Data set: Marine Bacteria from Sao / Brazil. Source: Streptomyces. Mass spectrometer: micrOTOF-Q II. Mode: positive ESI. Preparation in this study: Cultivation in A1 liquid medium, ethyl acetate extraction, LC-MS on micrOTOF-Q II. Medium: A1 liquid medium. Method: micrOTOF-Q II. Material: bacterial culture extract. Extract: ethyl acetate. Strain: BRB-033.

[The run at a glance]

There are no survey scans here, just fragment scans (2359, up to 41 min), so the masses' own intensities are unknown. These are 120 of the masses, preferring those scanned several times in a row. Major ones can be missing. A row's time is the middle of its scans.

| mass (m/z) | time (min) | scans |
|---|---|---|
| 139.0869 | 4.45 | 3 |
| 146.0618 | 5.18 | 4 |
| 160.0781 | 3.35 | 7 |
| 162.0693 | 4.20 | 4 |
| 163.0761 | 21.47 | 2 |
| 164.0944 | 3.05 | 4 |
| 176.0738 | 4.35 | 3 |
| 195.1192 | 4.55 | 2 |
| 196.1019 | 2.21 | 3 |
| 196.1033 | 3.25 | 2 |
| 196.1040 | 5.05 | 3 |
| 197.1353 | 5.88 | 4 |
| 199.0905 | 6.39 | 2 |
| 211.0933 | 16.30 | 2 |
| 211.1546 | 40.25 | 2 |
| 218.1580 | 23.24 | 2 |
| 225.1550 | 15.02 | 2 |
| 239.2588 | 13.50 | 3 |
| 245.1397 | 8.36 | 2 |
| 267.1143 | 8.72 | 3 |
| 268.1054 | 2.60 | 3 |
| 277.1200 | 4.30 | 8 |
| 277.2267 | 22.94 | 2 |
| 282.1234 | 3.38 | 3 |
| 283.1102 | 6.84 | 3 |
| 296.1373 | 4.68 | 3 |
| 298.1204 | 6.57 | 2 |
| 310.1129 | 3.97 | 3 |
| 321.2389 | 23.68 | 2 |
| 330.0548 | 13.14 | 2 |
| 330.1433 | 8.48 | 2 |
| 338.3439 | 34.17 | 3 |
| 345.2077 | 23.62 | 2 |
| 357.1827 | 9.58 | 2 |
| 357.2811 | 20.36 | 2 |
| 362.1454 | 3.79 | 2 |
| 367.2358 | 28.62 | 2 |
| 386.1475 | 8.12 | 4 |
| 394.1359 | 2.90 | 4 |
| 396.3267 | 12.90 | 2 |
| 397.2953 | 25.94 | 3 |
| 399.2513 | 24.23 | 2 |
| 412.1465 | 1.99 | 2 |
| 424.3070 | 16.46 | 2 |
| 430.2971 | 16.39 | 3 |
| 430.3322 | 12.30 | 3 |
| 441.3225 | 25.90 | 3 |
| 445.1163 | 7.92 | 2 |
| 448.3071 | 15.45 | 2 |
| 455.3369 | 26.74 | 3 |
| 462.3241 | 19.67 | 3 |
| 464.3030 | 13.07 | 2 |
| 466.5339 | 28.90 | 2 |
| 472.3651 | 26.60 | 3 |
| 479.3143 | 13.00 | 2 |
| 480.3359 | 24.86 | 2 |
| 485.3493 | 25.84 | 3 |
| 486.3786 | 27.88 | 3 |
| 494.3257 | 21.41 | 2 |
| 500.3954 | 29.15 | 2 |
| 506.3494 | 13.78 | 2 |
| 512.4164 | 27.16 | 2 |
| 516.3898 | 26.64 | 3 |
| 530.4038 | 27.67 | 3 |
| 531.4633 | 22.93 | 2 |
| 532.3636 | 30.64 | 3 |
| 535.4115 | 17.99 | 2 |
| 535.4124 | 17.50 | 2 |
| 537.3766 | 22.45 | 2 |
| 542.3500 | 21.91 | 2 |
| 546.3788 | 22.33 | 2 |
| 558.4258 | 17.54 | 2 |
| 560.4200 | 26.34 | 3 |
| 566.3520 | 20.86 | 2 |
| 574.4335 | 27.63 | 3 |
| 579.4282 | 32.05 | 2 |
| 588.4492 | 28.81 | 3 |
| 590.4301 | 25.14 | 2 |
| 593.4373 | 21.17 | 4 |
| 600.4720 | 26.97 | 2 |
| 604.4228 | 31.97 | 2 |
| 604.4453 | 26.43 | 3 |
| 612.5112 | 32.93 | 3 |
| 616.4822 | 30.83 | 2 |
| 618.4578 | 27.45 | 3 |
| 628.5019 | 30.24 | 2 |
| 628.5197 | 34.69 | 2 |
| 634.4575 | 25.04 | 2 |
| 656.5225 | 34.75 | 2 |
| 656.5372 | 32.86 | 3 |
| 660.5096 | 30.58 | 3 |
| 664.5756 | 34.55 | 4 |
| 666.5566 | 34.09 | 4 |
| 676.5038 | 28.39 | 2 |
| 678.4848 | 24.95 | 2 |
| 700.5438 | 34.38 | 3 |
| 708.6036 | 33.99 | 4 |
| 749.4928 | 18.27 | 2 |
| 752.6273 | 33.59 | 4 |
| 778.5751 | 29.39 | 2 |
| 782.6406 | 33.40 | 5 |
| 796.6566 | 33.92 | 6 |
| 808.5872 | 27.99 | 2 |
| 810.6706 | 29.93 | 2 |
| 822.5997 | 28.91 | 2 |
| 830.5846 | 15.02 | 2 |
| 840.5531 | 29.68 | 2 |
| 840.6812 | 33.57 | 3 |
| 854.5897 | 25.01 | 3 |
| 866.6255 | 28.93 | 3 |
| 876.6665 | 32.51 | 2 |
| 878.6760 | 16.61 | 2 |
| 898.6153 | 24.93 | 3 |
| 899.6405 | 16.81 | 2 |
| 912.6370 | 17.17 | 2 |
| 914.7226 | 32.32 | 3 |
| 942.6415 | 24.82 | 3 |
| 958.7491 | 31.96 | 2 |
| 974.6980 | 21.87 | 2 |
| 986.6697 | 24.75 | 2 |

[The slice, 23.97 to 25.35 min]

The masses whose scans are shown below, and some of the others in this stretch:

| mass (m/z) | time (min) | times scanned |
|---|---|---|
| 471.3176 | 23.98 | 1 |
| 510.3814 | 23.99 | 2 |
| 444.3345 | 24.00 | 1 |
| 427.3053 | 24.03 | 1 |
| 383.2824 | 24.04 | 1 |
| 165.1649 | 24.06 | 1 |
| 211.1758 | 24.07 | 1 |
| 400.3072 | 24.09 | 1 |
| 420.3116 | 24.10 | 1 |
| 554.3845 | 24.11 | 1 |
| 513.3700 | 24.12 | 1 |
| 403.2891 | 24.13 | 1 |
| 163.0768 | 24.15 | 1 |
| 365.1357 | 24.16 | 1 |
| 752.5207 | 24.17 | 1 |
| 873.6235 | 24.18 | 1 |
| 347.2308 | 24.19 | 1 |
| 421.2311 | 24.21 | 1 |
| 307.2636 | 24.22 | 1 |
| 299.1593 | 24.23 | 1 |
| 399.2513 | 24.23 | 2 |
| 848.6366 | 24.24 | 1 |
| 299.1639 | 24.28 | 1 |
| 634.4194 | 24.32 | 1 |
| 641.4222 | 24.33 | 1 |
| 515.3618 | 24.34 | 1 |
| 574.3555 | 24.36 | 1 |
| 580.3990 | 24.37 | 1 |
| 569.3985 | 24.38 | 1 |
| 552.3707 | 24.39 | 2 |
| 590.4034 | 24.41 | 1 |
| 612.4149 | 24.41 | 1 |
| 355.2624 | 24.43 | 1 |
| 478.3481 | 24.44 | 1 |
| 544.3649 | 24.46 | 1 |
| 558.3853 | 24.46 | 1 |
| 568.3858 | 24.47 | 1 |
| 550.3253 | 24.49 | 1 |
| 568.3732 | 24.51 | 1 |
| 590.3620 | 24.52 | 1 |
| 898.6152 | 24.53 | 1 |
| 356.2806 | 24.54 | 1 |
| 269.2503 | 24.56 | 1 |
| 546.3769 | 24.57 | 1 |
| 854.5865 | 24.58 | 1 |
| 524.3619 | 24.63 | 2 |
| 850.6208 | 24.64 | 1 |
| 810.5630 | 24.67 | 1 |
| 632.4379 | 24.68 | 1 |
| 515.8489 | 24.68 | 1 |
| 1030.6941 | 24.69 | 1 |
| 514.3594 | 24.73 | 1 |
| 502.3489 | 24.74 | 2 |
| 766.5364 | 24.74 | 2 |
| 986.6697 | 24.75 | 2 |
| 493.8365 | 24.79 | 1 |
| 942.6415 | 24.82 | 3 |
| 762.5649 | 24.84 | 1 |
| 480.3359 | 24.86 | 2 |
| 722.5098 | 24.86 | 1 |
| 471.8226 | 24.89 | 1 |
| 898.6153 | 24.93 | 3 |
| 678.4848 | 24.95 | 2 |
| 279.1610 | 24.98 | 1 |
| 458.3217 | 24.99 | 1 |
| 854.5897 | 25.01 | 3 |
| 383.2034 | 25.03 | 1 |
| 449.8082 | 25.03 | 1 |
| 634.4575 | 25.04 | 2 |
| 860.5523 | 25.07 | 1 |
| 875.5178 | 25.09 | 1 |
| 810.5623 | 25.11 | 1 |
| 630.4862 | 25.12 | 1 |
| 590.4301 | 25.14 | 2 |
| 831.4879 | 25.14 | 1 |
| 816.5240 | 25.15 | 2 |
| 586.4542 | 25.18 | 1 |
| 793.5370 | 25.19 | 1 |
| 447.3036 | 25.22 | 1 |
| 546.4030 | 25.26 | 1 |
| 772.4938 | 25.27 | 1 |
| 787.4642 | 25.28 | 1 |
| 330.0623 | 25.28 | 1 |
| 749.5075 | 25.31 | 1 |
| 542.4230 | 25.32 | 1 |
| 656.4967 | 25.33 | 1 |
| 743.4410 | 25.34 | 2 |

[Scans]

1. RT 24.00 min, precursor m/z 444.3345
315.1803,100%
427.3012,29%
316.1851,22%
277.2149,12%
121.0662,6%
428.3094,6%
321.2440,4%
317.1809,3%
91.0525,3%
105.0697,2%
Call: [M+NH4]+ of C24H42O6, probably CC(C)(C)CC(C)(C)c1ccc(OCCOCCOCCOCCOCCO)cc1. Estimated probability 0.73.
Annotated peaks: 315.1803 C16H27O6+ (piece *c1ccc(OCCOCCOCCOCCOCCO)cc1); 427.3012 C24H43O6+
Chance of each structure for C24H42O6 [M+NH4]+: CC(C)(C)CC(C)(C)c1ccc(OCCOCCOCCOCCOCCO)cc1 0.73; other 0.27

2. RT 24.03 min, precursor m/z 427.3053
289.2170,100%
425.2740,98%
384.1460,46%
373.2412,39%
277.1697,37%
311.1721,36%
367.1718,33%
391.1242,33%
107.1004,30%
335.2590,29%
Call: Appears at about the same time as scan 1, and the two masses fit one molecule, C24H42O6, as [M+NH4]+ there and [M+H]+ here. That would make the ion C24H43O6+.

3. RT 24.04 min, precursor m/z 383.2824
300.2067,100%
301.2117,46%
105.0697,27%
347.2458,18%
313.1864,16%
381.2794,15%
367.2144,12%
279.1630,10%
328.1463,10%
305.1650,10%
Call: Tentative formulas, best first: C23H35N4O+ 0.10.

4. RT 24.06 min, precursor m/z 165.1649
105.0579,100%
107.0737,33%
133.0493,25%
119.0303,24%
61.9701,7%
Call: Ion formula probably C12H21+. Much of the strong signal is not assigned to this ion.

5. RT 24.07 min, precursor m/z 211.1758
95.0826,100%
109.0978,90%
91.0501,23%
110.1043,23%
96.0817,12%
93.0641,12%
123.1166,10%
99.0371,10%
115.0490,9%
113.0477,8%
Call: Unassigned.

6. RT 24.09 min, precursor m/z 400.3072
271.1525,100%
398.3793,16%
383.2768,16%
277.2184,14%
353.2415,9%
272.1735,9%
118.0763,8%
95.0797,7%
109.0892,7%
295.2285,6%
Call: Ion formula probably C22H42NO5+. Estimated probability 0.69.
Annotated peaks: 271.1525 C14H23O5+; 383.2768 C22H39O5+

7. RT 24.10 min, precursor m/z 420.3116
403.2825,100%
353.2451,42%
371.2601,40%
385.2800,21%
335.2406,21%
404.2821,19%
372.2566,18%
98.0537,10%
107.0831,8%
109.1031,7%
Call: Ion formula C25H42NO4+; adduct and structure open. Estimated probability 0.92.
Annotated peaks: 353.2451 C24H33O2+; 371.2601 C24H35O3+; 403.2825 C25H39O4+; 404.2821 C24H38NO4+

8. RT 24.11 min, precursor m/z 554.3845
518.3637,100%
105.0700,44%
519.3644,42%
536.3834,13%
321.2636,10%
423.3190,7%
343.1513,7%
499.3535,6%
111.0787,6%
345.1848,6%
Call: Ion formula probably C34H52NO5+. This scan alone may not settle the call. Estimated probability 0.71.
Annotated peaks: 105.0700 C8H9+; 111.0787 C7H11O+; 321.2636 C17H37O5+; 343.1513 C20H23O5+; 423.3190 C29H43O2+; 518.3637 C34H48NO3+

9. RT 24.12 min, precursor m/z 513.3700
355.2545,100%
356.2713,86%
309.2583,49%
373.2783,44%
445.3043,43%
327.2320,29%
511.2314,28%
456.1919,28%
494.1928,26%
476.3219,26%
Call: Neutral losses: C5H8 to 445.3043.

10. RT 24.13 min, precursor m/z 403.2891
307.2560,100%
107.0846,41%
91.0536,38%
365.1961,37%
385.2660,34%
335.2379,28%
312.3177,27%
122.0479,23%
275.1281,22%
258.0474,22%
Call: Ion formula probably C25H39O4+. This ion alone may not settle the call. Much of the strong signal is not assigned to this ion.

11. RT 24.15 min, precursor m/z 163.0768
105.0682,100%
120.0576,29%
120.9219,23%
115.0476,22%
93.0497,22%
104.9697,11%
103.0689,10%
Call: Tentatively Safrole, C=CCc1ccc2c(c1)OCO2 (C10H10O2, [M+H]+). Estimated probability 0.52.
Annotated peaks: 105.0682 C8H9+
Chance of each structure for C10H10O2 [M+H]+: Safrole, C=CCc1ccc2c(c1)OCO2 0.52; Isosafrole, CC=Cc1ccc2c(c1)OCO2 0.03; other 0.45

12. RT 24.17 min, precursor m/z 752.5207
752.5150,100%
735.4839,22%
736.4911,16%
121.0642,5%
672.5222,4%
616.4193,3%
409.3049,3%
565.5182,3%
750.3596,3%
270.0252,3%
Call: Neutral losses: NH3 to 735.4839.

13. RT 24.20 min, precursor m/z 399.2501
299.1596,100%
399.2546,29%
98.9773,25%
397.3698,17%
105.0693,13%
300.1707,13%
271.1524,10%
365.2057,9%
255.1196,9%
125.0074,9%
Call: [M+H]+ of C18H39O7P; probably Tri(butoxyethyl)phosphate, CCCCOCCOP(=O)(OCCOCCCC)OCCOCCCC or a near isomer. This scan alone may not settle the call. Estimated probability 0.83.
Annotated peaks: 105.0693 C8H9+; 299.1596 C12H28O6P+; 365.2057 C17H34O6P+
Chance of each structure for C18H39O7P [M+H]+: Tri(butoxyethyl)phosphate, CCCCOCCOP(=O)(OCCOCCCC)OCCOCCCC 0.51; tris[1-(2-methylpropoxy)ethyl] phosphate, CC(C)COC(C)OP(=O)(OC(C)OCC(C)C)OC(C)OCC(C)C 0.10; other 0.39

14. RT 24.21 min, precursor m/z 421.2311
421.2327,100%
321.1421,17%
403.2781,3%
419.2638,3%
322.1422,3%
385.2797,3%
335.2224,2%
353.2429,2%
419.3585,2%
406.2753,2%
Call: Appears at about the same time as scan 13, and together they fit one molecule, C18H39O7P, as [M+H]+ there and [M+Na]+ here. [M+Na]+ of C18H39O7P; probably Tri(butoxyethyl)phosphate, CCCCOCCOP(=O)(OCCOCCCC)OCCOCCCC or a near isomer. This ion alone may not settle the call. Estimated probability 0.79.
Annotated peaks: 321.1421 C12H27NaO6P+; 353.2429 C17H38O5P+; 421.2327 precursor

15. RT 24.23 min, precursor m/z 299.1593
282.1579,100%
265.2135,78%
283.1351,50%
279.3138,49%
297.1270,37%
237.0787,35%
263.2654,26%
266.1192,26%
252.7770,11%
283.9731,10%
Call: Ion formula probably C12H28O6P+. May be an in-source fragment. Much of the strong signal is not assigned to this ion.

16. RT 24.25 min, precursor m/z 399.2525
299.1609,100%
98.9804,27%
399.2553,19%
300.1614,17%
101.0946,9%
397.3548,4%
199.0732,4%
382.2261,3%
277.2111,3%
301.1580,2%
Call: [M+H]+ of C18H39O7P; probably Tri(butoxyethyl)phosphate, CCCCOCCOP(=O)(OCCOCCCC)OCCOCCCC or a near isomer. Estimated probability 0.90.
Annotated peaks: 101.0946 C6H13O+; 299.1609 C12H28O6P+
Chance of each structure for C18H39O7P [M+H]+: Tri(butoxyethyl)phosphate, CCCCOCCOP(=O)(OCCOCCCC)OCCOCCCC 0.50; tris[1-(2-methylpropoxy)ethyl] phosphate, CC(C)COC(C)OP(=O)(OC(C)OCC(C)C)OC(C)OCC(C)C 0.12; other 0.38

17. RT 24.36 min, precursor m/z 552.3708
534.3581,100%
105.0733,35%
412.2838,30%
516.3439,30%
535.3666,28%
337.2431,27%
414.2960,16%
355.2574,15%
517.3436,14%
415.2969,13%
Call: Neutral losses: H2O to 534.3581, 2 H2O to 516.3439.

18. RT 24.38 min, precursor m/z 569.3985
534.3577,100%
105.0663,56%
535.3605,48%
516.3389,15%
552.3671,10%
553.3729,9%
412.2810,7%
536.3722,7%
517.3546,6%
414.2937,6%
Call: Neutral losses: NH3 to 552.3671, H2O + NH3 to 534.3577. Tentative formulas, best first: C34H53N2O5+ 0.09.

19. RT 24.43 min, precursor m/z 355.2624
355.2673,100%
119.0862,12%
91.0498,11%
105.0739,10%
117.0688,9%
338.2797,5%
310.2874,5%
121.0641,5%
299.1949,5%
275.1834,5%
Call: Neutral losses: C4H8 to 299.1949.

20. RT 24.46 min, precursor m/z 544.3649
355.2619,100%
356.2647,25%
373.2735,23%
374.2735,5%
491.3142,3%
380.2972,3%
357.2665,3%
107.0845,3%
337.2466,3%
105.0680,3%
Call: Ion C32H50NO6+, likely [M+NH4]+ of C32H46O6; structure open. Estimated probability 0.76. Likely class: Steroids and steroid derivatives.
Annotated peaks: 355.2619 C24H35O2+; 373.2735 C24H37O3+

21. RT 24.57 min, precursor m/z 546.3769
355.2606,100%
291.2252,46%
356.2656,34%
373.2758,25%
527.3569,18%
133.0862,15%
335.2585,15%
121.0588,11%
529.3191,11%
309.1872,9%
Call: Tentative formulas, best first: C27H52N3O8+ 0.10.

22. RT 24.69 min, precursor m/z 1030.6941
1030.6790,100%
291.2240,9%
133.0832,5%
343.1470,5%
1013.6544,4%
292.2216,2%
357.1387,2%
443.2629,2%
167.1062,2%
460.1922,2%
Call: Neutral losses: NH3 to 1013.6544.

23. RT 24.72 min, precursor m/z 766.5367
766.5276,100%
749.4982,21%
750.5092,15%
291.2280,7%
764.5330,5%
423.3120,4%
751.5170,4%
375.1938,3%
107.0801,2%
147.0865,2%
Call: Ion C39H76NO13+, likely [M+NH4]+ of C39H72O13; structure open. This scan alone may not settle the call. Estimated probability 0.76.
Annotated peaks: 291.2280 C19H31O2+; 375.1938 C25H27O3+; 749.4982 C39H73O13+; 766.5276 precursor
Chance of each structure for C39H72O13 [M+NH4]+: CCCCCCCCCc1ccc(OCCOCCOCCOCCOCCOCCOCCOCCOCCOCCOCCOCCO)cc1 0.35; CCCCC(CCCC)c1ccc(OCCOCCOCCOCCOCCOCCOCCOCCOCCOCCOCCOCCO)cc1 0.04; CCCCCCC(C)(C)c1ccc(OCCOCCOCCOCCOCCOCCOCCOCCOCCOCCOCCOCCO)cc1 0.03; other 0.58

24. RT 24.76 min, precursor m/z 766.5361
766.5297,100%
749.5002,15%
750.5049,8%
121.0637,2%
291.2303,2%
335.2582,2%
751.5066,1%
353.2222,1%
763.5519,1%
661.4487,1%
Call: Ion C39H76NO13+, likely [M+NH4]+ of C39H72O13; structure open. Estimated probability 0.77.
Annotated peaks: 121.0637 C8H9O+; 291.2303 C19H31O2+; 335.2582 C21H35O3+; 353.2222 C27H29+; 661.4487 C35H65O11+; 749.5002 C39H73O13+; 766.5297 precursor
Chance of each structure for C39H72O13 [M+NH4]+: CCCCCCCCCc1ccc(OCCOCCOCCOCCOCCOCCOCCOCCOCCOCCOCCOCCO)cc1 0.48; CCCCC(CCCC)c1ccc(OCCOCCOCCOCCOCCOCCOCCOCCOCCOCCOCCOCCO)cc1 0.06; CCCCCCC(C)(C)c1ccc(OCCOCCOCCOCCOCCOCCOCCOCCOCCOCCOCCOCCO)cc1 0.04; other 0.42

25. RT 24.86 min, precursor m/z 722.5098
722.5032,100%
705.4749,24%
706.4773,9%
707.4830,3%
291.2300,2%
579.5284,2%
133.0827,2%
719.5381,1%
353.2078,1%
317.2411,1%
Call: Ion formula probably C37H72NO12+. Estimated probability 0.80.
Annotated peaks: 291.2300 C19H31O2+; 353.2078 C23H29O3+; 705.4749 C37H69O12+; 722.5032 precursor

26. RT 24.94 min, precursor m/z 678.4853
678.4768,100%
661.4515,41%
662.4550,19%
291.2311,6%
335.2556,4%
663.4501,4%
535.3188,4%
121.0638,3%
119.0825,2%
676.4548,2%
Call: Ion C35H68NO11+, likely [M+NH4]+ of C35H64O11; structure open. Estimated probability 0.91.
Annotated peaks: 121.0638 C8H9O+; 291.2311 C19H31O2+; 335.2556 C21H35O3+; 661.4515 C35H65O11+; 678.4768 precursor
Chance of each structure for C35H64O11 [M+NH4]+: CCCCCCCCCc1ccc(OCCOCCOCCOCCOCCOCCOCCOCCOCCOCCO)cc1 0.49; CC(C)CCCCCCc1ccc(OCCOCCOCCOCCOCCOCCOCCOCCOCCOCCO)cc1 0.04; CCCCCCCCCc1ccccc1OCCOCCOCCOCCOCCOCCOCCOCCOCCOCCO 0.04; CC(C)C(C)CC(C)(C)c1ccc(OCCOCCOCCOCCOCCOCCOCCOCCOCCOCCO)cc1 0.04; CCCCCCC(C)(C)c1ccc(OCCOCCOCCOCCOCCOCCOCCOCCOCCOCCO)cc1 0.04; other 0.35

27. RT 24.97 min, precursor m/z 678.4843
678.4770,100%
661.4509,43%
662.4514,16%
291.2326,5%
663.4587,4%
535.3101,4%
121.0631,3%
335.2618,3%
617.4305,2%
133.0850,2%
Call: Ion formula C35H68NO11+; adduct and structure open. Estimated probability 0.96.
Annotated peaks: 121.0631 C8H9O+; 291.2326 C19H31O2+; 535.3101 C26H47O11+; 661.4509 C35H65O11+; 678.4770 precursor

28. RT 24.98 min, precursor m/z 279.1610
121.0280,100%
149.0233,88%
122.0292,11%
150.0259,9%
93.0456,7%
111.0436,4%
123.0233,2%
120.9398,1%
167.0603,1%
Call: Dibutyl phthalate, C16H22O4, [M+H]+, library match (level 2). SMILES c1ccc(C(=O)OCCCC)c(C(=O)OCCCC)c1 Alternative with the same formula: Diisobutyl phthalate (CC(C)COC(=O)c1ccccc1C(=O)OCC(C)C).
Annotated peaks: 111.0436 C6H7O2+; 121.0280 C7H5O2+; 149.0233 C8H5O3+

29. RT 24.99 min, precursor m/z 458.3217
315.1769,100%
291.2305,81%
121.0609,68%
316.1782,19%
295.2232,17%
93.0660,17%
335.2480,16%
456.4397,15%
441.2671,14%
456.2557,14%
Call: No annotation.

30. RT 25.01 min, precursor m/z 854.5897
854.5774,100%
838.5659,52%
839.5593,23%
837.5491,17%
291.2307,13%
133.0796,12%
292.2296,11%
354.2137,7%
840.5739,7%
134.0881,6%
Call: Neutral losses: NH3 to 837.5491.

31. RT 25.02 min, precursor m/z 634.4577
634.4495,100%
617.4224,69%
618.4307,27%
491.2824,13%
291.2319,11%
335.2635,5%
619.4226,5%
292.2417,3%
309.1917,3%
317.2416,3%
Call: Tentatively Nonoxynol-9, CCCCCCCCCc1ccc(OCCOCCOCCOCCOCCOCCOCCOCCOCCO)cc1 (C33H60O10, [M+NH4]+). Estimated probability 0.51.
Annotated peaks: 291.2319 C19H31O2+; 491.2824 C24H43O10+; 617.4224 C33H61O10+; 634.4495 precursor
Chance of each structure for C33H60O10 [M+NH4]+: Nonoxynol-9, CCCCCCCCCc1ccc(OCCOCCOCCOCCOCCOCCOCCOCCOCCO)cc1 0.51; CCC(C)CCC(CC)c1ccc(OCCOCCOCCOCCOCCOCCOCCOCCOCCO)cc1 0.08; CCC(C)CC(C)(CC)c1ccc(OCCOCCOCCOCCOCCOCCOCCOCCOCCO)cc1 0.07; CCCCCCC(C)(C)c1ccc(OCCOCCOCCOCCOCCOCCOCCOCCOCCO)cc1 0.03; other 0.31

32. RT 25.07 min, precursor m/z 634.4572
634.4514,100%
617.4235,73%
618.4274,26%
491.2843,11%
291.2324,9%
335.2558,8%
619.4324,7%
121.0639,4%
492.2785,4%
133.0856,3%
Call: Tentatively Nonoxynol-9, CCCCCCCCCc1ccc(OCCOCCOCCOCCOCCOCCOCCOCCOCCO)cc1 (C33H60O10, [M+NH4]+). Estimated probability 0.53.
Annotated peaks: 121.0639 C8H9O+; 133.0856 C6H13O3+; 291.2324 C19H31O2+; 335.2558 C21H35O3+; 491.2843 C24H43O10+; 492.2785 C23H42NO10+; 617.4235 C33H61O10+; 634.4514 precursor
Chance of each structure for C33H60O10 [M+NH4]+: Nonoxynol-9, CCCCCCCCCc1ccc(OCCOCCOCCOCCOCCOCCOCCOCCOCCO)cc1 0.53; CCC(C)CCC(CC)c1ccc(OCCOCCOCCOCCOCCOCCOCCOCCOCCO)cc1 0.08; CCC(C)CC(C)(CC)c1ccc(OCCOCCOCCOCCOCCOCCOCCOCCOCCO)cc1 0.07; CCCCCCC(C)(C)c1ccc(OCCOCCOCCOCCOCCOCCOCCOCCOCCO)cc1 0.03; other 0.29

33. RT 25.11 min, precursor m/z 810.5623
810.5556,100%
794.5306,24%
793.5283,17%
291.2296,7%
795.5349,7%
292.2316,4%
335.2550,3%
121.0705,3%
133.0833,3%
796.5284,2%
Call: Tentatively CCCCCCCCCc1ccc(OCCOCCOCCOCCOCCOCCOCCOCCOCCOCCOCCOCCOCCO)cc1 (C41H76O14, [M+NH4]+). Estimated probability 0.50.
Annotated peaks: 291.2296 C19H31O2+; 335.2550 C21H35O3+; 793.5283 C41H77O14+; 810.5556 precursor
Chance of each structure for C41H76O14 [M+NH4]+: CCCCCCCCCc1ccc(OCCOCCOCCOCCOCCOCCOCCOCCOCCOCCOCCOCCOCCO)cc1 0.50; CCC(C)CCC(CC)c1ccc(OCCOCCOCCOCCOCCOCCOCCOCCOCCOCCOCCOCCOCCO)cc1 0.04; other 0.46

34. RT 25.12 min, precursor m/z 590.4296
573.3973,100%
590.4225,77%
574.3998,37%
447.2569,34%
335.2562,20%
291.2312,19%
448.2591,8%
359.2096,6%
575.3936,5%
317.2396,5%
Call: Ion formula probably C31H60NO9+. Estimated probability 0.57.
Annotated peaks: 291.2312 C19H31O2+; 447.2569 C22H39O9+; 573.3973 C31H57O9+; 590.4225 precursor
Chance of each structure for C31H56O9 [M+NH4]+: CCCCCCCCCc1ccc(OCCOCCOCCOCCOCCOCCOCCOCCO)cc1 0.13; CCCCCCC(C)(C)c1ccc(OCCOCCOCCOCCOCCOCCOCCOCCO)cc1 0.07; other 0.80

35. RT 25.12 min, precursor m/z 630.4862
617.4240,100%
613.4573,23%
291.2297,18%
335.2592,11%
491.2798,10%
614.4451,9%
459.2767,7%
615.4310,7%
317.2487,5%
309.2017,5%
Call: Ion formula probably C31H68NO11+. This scan alone may not settle the call. Much of the strong signal is not assigned to this ion.

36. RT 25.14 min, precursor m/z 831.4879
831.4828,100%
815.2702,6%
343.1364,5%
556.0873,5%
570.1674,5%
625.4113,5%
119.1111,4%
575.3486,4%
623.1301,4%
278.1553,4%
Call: Comes out with scan 33, and the two masses fit one molecule, C41H76O14, as [M+NH4]+ there and [M+K]+ here. The ion is then C41H76KO14+.
Annotated peaks: 343.1364 C16H23O8+; 575.3486 C28H56KO9+; 831.4828 precursor

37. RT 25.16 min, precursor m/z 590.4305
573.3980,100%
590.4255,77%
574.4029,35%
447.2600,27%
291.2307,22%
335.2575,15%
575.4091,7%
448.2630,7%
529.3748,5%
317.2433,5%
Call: Ion formula probably C31H60NO9+. Estimated probability 0.57.
Annotated peaks: 291.2307 C19H31O2+; 317.2433 C21H33O2+; 447.2600 C22H39O9+; 529.3748 C29H53O8+; 573.3980 C31H57O9+; 590.4255 precursor
Chance of each structure for C31H56O9 [M+NH4]+: CCCCCCCCCc1ccc(OCCOCCOCCOCCOCCOCCOCCOCCO)cc1 0.13; CCCCCCC(C)(C)c1ccc(OCCOCCOCCOCCOCCOCCOCCOCCO)cc1 0.07; other 0.80

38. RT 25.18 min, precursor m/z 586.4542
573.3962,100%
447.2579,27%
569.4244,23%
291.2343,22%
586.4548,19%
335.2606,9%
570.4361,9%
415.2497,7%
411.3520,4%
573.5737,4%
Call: Ion formula probably C29H64NO10+. This scan alone may not settle the call. Much of the strong signal is not assigned to this ion.

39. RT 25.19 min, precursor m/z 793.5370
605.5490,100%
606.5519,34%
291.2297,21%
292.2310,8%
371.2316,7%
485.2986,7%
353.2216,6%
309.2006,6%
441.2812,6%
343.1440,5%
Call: Elutes with scan 33, and the two masses fit one molecule, C41H76O14, as [M+NH4]+ there and [M+H]+ here. That would make the ion C41H77O14+.
Annotated peaks: 291.2297 C19H31O2+; 343.1440 C27H19+; 353.2216 C27H29+; 371.2316 C27H31O+; 441.2812 C24H41O7+; 485.2986 C22H45O11+

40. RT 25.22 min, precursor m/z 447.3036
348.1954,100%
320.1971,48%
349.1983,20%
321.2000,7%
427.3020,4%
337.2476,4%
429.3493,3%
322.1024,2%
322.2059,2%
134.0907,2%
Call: Ion formula probably C29H39N2O2+. Estimated probability 0.58.
Annotated peaks: 320.1971 C22H26NO+; 348.1954 C23H26NO2+

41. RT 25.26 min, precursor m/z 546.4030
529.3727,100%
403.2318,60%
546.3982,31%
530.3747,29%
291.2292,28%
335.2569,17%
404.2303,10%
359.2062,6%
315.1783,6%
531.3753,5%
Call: Ion C29H56NO8+, likely [M+NH4]+ of C29H52O8; structure open. Estimated probability 0.89. Likely class: Benzene and substituted derivatives.
Annotated peaks: 291.2292 C19H31O2+; 315.1783 C16H27O6+; 359.2062 C18H31O7+; 403.2318 C20H35O8+; 404.2303 C19H34NO8+; 529.3727 C29H53O8+; 546.3982 precursor
Chance of each structure for C29H52O8 [M+NH4]+: CCCCCCC(C)(C)c1ccc(OCCOCCOCCOCCOCCOCCOCCO)cc1 0.08; CCCCCCCCCc1ccc(OCCOCCOCCOCCOCCOCCOCCO)cc1 0.05; other 0.87

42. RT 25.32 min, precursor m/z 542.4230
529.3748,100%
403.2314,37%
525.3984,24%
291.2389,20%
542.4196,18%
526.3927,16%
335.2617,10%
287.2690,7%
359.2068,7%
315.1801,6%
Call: Ion formula probably C27H60NO9+. This scan alone may not settle the call. Much of the strong signal is not assigned to this ion.

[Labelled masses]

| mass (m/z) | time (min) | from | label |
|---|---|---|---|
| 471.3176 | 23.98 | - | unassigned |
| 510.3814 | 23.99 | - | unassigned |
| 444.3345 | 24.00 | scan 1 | likely CC(C)(C)CC(C)(C)c1ccc(OCCOCCOCCOCCOCCO)cc1, C24H42O6 [M+NH4]+, usually a lab contaminant |
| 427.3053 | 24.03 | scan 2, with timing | probably [M+H]+ of the molecule that gives 444.3345 (likely CC(C)(C)CC(C)(C)c1ccc(OCCOCCOCCOCCOCCO)cc1), usually a lab contaminant |
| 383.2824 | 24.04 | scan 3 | unassigned |
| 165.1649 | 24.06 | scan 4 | tentatively C12H21+ (the spectrum may be mixed) |
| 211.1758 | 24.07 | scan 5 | unassigned |
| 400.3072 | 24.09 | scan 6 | tentatively C22H42NO5+ |
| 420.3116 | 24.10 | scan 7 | C25H42NO4+ |
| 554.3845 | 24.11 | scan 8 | tentatively C34H52NO5+ |
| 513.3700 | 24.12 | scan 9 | unassigned |
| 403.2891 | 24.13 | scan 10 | tentatively C25H39O4+ (the spectrum may be mixed) |
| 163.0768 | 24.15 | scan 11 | tentatively Safrole, C10H10O2 [M+H]+ |
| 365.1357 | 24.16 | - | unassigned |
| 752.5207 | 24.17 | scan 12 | unassigned |
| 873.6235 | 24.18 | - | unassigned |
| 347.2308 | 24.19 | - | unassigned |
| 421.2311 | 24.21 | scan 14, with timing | probably [M+Na]+ of the molecule that gives 399.2513 (likely Tri(butoxyethyl)phosphate or an isomer), usually a lab contaminant |
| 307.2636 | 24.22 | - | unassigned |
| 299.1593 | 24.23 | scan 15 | tentatively C12H28O6P+ (the spectrum may be mixed) |
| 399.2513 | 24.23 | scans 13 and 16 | likely Tri(butoxyethyl)phosphate or an isomer, C18H39O7P [M+H]+, usually a lab contaminant |
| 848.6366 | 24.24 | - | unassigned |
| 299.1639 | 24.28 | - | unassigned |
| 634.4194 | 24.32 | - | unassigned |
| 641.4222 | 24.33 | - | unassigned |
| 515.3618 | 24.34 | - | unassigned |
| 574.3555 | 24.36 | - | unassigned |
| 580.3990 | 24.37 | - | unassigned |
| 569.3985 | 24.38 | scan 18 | unassigned |
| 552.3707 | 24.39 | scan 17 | unassigned |
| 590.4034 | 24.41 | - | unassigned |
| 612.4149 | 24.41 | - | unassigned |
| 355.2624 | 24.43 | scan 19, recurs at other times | unassigned (perhaps background, or a peak's tail) |
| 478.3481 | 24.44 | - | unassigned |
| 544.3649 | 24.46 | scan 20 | probably C32H46O6 [M+NH4]+ |
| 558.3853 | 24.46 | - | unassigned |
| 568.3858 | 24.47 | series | probably a PEG-type polymer or detergent, in a series with steps of C2H4O |
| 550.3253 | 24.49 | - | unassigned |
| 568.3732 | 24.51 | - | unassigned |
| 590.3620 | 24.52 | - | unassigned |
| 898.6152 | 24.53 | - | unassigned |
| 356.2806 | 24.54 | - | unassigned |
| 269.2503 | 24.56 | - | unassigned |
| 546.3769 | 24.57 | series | probably a PEG-type polymer or detergent, in a series with steps of C2H4O |
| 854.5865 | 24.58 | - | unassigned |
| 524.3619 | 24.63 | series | probably a PEG-type polymer or detergent, in a series with steps of C2H4O |
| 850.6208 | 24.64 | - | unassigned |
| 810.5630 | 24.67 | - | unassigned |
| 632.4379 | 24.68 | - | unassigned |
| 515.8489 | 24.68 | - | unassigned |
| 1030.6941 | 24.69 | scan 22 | unassigned |
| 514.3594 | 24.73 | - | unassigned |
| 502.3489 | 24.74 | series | probably a PEG-type polymer or detergent, in a series with steps of C2H4O |
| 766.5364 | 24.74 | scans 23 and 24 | probably C39H72O13 [M+NH4]+ |
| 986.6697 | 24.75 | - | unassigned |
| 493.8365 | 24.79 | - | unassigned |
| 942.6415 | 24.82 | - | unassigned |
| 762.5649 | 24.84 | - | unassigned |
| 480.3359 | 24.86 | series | probably a PEG-type polymer or detergent, in a series with steps of C2H4O |
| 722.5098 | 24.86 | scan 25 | tentatively C37H72NO12+ |
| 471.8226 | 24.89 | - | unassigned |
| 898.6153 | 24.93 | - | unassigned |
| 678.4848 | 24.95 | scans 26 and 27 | probably C35H64O11 [M+NH4]+, in a PEG-type series, so probably a contaminant |
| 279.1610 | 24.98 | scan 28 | putatively Dibutyl phthalate or an isomer, C16H22O4 [M+H]+, usually a lab contaminant |
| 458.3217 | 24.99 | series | probably a PEG-type polymer or detergent, in a series with steps of C2H4O |
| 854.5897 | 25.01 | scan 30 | unassigned |
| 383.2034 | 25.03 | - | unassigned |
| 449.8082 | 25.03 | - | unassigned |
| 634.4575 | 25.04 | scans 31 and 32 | tentatively Nonoxynol-9, C33H60O10 [M+NH4]+, usually a lab contaminant |
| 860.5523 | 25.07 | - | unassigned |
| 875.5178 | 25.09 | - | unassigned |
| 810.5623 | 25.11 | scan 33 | tentatively CCCCCCCCCc1ccc(OCCOCCOCCOCCOCCOCCOCCOCCOCCOCCOCCOCCOCCO)cc1, C41H76O14 [M+NH4]+, usually a lab contaminant |
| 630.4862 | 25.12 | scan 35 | tentatively C31H68NO11+ (the spectrum may be mixed) |
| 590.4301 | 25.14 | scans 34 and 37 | tentatively C31H60NO9+, in a PEG-type series, so probably a contaminant |
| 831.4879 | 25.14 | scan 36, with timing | probably [M+K]+ of the molecule that gives 810.5623 (C41H76O14), usually a lab contaminant |
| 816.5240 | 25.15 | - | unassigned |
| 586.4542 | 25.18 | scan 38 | tentatively C29H64NO10+ (the spectrum may be mixed) |
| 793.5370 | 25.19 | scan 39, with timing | probably [M+H]+ of the molecule that gives 810.5623 (C41H76O14), usually a lab contaminant |
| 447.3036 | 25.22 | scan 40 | tentatively C29H39N2O2+ |
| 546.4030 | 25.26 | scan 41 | probably C29H52O8 [M+NH4]+, in a PEG-type series, so probably a contaminant |
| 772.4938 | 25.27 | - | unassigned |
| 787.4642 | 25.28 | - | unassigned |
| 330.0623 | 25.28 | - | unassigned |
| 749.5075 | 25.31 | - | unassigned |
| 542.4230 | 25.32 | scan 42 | tentatively C27H60NO9+ (the spectrum may be mixed) |
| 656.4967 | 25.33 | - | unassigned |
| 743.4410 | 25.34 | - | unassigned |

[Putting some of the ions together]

- At 24.00 min, 2 masses probably come from one molecule, likely CC(C)(C)CC(C)(C)c1ccc(OCCOCCOCCOCCOCCO)cc1 (C24H42O6), usually a lab contaminant: 444.3345 [M+NH4]+ and 427.3053 [M+H]+.
- At 24.23 min, 2 masses probably come from one molecule, likely Tri(butoxyethyl)phosphate or an isomer (C18H39O7P), usually a lab contaminant: 399.2513 [M+H]+ and 421.2311 [M+Na]+.
- At 25.11 min, 3 masses probably come from one molecule, tentatively CCCCCCCCCc1ccc(OCCOCCOCCOCCOCCOCCOCCOCCOCCOCCOCCOCCOCCO)cc1 (C41H76O14), usually a lab contaminant: 810.5623 [M+NH4]+, 793.5370 [M+H]+ and 831.4879 [M+K]+.